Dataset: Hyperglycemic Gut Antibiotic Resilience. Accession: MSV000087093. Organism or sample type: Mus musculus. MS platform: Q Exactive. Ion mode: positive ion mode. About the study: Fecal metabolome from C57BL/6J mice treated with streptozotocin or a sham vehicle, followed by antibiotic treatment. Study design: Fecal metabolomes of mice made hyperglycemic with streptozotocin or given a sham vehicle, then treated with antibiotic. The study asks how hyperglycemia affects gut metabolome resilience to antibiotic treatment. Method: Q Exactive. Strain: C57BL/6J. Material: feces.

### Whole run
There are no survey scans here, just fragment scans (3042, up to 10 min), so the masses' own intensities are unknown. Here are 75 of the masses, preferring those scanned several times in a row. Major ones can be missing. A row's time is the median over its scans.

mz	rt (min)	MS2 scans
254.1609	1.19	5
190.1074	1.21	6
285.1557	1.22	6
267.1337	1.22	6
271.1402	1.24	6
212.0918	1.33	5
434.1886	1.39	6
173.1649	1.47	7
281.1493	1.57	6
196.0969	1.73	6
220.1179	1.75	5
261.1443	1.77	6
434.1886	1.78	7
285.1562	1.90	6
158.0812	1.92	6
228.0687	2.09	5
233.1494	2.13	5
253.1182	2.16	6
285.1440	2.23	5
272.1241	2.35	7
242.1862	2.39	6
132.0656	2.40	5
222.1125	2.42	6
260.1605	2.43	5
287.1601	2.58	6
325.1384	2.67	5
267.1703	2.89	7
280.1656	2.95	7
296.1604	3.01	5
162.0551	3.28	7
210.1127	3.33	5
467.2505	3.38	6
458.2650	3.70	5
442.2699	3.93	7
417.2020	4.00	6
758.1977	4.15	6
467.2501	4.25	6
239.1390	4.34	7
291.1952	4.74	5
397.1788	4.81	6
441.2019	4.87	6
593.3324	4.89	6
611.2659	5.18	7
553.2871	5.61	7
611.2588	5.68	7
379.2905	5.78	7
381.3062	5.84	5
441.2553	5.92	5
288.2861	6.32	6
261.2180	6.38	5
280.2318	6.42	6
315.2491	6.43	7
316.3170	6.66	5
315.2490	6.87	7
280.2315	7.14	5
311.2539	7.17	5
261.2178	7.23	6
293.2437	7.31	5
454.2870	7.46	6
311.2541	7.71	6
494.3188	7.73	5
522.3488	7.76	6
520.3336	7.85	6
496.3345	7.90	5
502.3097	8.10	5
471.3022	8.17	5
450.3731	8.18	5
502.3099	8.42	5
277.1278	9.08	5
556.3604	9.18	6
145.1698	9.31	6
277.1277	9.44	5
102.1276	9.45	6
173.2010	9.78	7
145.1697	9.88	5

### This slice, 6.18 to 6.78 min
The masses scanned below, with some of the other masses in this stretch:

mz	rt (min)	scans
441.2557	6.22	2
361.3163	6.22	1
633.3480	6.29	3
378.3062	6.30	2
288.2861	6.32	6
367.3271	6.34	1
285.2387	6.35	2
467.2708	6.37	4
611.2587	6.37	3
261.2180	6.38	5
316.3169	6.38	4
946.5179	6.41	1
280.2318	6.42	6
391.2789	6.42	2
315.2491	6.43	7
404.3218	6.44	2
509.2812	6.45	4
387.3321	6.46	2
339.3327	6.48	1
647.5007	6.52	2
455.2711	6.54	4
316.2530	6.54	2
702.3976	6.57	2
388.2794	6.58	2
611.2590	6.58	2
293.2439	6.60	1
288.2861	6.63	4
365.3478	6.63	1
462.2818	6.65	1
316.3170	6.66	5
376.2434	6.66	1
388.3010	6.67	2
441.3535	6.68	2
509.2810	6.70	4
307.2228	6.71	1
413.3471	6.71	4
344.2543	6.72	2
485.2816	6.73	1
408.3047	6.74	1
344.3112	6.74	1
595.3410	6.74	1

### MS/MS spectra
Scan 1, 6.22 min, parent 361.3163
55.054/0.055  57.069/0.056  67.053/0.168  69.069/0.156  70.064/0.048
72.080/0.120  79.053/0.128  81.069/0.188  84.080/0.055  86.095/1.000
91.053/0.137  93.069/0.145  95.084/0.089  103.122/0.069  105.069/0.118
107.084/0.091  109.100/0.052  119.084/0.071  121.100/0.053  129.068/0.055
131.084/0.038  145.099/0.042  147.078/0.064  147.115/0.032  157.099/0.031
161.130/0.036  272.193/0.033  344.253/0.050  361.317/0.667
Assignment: Fragments with one fitting formula: 69.069 C5H9+, 67.053 C5H7+, 57.069 C4H9+, 55.054 C4H7+. Formula: undetermined. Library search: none.

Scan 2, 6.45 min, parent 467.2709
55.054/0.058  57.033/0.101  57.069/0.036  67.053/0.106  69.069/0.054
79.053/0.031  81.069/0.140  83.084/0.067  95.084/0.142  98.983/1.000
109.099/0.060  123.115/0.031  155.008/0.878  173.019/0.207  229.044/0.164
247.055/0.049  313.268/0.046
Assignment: Fragments with one fitting formula: 69.069 C5H9+, 67.053 C5H7+, 57.033 C3H5O+, 55.054 C4H7+. Formula: undetermined. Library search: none.

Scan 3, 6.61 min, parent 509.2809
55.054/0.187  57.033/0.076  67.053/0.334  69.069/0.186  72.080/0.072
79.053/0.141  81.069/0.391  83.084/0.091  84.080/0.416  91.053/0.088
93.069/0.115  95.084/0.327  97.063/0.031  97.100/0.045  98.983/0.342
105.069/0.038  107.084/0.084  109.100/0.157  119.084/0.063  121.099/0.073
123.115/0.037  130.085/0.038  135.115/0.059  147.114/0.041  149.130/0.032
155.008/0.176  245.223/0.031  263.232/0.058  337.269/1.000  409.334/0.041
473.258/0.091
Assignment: Fragments with one fitting formula: 72.080 C4H10N+, 69.069 C5H9+, 67.053 C5H7+, 57.033 C3H5O+, 55.054 C4H7+. Formula: undetermined. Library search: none.

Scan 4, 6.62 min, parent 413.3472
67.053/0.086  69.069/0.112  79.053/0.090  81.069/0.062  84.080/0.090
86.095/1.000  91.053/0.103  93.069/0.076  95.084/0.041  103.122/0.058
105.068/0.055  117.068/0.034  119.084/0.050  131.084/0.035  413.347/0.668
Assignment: Fragments with one fitting formula: 69.069 C5H9+, 67.053 C5H7+. Formula: undetermined. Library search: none.

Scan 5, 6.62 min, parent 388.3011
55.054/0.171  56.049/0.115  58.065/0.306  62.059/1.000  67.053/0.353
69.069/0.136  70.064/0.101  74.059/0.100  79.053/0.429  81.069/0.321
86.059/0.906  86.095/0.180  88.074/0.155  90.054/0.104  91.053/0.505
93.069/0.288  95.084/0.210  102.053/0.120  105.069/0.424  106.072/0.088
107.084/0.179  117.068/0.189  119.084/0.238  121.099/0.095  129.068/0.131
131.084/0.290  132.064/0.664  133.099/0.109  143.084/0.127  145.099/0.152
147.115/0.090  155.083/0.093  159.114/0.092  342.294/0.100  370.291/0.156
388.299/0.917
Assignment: Mass differences fit H2O to 370.291, CH2O2 to 342.294. Fragments with one fitting formula: 90.054 C3H8NO2+, 74.059 C3H8NO+, 70.064 C4H8N+, 67.053 C5H7+, 62.059 C2H8NO+, 58.065 C3H8N+, 56.049 C3H6N+, 55.054 C4H7+. Formula: undetermined. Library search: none.

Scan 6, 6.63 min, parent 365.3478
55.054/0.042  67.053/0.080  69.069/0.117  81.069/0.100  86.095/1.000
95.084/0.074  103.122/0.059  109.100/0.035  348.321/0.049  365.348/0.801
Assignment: Fragments with one fitting formula: 69.069 C5H9+, 67.053 C5H7+. Formula: undetermined. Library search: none.

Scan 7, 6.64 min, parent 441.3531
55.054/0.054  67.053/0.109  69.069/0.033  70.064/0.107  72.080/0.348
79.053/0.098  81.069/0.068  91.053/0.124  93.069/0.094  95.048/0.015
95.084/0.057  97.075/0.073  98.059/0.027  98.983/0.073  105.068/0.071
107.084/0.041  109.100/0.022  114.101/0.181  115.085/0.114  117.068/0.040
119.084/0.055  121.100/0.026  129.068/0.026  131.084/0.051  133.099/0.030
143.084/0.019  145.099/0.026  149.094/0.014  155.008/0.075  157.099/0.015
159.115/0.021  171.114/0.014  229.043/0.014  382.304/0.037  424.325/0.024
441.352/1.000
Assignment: Fragments with one fitting formula: 72.080 C4H10N+, 70.064 C4H8N+, 69.069 C5H9+, 67.053 C5H7+, 55.054 C4H7+. Possible markers: 70.064 (proline immonium). Formula: undetermined. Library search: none.

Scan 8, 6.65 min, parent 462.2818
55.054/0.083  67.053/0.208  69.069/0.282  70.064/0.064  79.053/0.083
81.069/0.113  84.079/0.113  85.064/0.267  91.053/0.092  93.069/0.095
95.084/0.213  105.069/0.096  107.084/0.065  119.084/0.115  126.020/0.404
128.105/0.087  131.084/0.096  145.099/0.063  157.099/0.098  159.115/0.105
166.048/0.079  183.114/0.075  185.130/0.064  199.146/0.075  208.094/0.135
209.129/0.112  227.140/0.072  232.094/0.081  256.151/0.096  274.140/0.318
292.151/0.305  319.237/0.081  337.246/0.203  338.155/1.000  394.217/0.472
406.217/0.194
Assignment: Mass differences fit C4H8 to 406.217, C5H8 to 394.217. Fragments with one fitting formula: 69.069 C5H9+, 67.053 C5H7+, 55.054 C4H7+. Formula: undetermined. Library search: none.

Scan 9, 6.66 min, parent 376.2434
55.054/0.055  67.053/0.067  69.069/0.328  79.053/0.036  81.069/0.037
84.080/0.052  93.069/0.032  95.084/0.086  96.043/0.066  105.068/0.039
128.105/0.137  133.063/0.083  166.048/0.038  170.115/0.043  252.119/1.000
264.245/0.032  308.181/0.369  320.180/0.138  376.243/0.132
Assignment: Mass differences fit C4H8 to 320.180, C5H8 to 308.181. Fragments with one fitting formula: 69.069 C5H9+, 67.053 C5H7+, 55.054 C4H7+. Formula: undetermined. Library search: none.

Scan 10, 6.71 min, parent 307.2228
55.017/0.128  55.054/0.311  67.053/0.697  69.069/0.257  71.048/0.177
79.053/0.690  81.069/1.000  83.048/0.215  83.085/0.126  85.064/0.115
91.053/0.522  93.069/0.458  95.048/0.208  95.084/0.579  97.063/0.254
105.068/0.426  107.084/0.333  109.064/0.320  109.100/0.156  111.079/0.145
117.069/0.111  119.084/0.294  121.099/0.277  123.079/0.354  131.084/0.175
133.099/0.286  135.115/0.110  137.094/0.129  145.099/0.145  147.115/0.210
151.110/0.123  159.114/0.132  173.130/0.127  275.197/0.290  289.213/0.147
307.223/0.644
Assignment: Best ion formula, uncertain: C17H32NaO3+. Another ion of the same compound would help confirm this.

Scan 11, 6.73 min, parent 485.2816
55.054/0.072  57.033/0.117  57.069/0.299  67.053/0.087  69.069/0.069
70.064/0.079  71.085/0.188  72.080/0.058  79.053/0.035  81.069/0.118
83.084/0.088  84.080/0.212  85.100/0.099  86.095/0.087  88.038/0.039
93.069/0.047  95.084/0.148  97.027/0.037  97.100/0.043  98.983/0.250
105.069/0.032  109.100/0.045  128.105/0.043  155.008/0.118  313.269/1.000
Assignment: Fragments with one fitting formula: 72.080 C4H10N+, 71.085 C5H11+, 69.069 C5H9+, 67.053 C5H7+, 57.069 C4H9+, 57.033 C3H5O+, 55.054 C4H7+. Formula: undetermined. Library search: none.

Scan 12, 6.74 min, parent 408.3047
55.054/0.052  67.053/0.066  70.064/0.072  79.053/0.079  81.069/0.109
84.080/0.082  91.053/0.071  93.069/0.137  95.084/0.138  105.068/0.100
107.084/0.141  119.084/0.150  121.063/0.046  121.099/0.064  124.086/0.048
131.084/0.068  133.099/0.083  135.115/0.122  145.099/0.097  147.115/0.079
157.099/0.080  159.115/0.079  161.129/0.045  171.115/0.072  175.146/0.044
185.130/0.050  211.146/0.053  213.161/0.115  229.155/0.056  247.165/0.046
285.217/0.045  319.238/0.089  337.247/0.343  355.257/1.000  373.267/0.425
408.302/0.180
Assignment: Mass differences fit H2O + NH3 to 373.267. Fragments with one fitting formula: 79.053 C6H7+, 70.064 C4H8N+, 67.053 C5H7+, 55.054 C4H7+. Formula: undetermined. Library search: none.

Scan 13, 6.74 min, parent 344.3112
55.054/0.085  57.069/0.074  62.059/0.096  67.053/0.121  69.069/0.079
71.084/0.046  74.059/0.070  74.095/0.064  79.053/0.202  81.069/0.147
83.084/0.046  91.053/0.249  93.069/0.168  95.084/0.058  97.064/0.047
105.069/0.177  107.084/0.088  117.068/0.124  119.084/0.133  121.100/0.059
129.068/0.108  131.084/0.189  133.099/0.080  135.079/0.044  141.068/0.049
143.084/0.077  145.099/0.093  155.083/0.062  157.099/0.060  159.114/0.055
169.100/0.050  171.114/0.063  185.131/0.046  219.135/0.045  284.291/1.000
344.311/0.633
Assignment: Mass differences fit C2H4O2 to 284.291. Fragments with one fitting formula: 69.069 C5H9+, 67.053 C5H7+, 62.059 C2H8NO+, 57.069 C4H9+, 55.054 C4H7+. Formula: undetermined. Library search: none.

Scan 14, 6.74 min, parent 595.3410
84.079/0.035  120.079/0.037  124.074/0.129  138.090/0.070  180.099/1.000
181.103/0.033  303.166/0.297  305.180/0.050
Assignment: Best ion formula, uncertain: C33H45N4O6+. What was isolated is the M+2 isotope of that ion. Estimated probability 0.74.

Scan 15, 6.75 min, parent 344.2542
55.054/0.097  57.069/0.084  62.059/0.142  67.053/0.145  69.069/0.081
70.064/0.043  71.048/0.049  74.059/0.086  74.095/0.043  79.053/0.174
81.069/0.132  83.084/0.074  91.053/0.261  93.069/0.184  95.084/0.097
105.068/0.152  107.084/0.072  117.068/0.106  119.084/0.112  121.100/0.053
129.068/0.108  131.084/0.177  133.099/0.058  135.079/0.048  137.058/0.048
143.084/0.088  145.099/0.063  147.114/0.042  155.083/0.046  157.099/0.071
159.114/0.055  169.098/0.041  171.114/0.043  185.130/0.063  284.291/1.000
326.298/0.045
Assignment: Best ion formula, uncertain: C17H34N3O4+. The call may need more than this one scan.

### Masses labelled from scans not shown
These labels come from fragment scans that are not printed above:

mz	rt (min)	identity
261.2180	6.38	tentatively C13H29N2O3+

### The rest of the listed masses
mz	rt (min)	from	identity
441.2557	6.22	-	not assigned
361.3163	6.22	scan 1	not assigned
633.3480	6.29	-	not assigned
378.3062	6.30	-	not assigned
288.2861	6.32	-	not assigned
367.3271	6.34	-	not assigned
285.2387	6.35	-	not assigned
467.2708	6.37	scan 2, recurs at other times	not assigned (perhaps background, or a peak's tail)
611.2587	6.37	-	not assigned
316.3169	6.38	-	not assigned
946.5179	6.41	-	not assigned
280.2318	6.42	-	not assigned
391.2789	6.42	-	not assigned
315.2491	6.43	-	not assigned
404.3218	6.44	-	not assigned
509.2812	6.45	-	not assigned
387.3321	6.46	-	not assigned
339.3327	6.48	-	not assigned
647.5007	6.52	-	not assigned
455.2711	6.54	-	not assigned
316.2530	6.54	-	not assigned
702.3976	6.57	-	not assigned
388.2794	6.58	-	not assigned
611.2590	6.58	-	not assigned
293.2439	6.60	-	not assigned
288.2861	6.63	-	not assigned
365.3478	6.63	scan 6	not assigned
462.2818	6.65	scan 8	not assigned
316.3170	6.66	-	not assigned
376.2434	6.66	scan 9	not assigned
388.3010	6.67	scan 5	not assigned
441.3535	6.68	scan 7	not assigned
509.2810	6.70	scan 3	not assigned
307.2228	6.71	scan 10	tentatively C17H32NaO3+
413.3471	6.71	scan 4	not assigned
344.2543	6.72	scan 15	tentatively C17H34N3O4+
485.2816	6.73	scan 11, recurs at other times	not assigned (perhaps background, or a peak's tail)
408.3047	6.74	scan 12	not assigned
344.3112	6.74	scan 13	not assigned
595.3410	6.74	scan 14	perhaps an isotope peak of C33H45N4O6+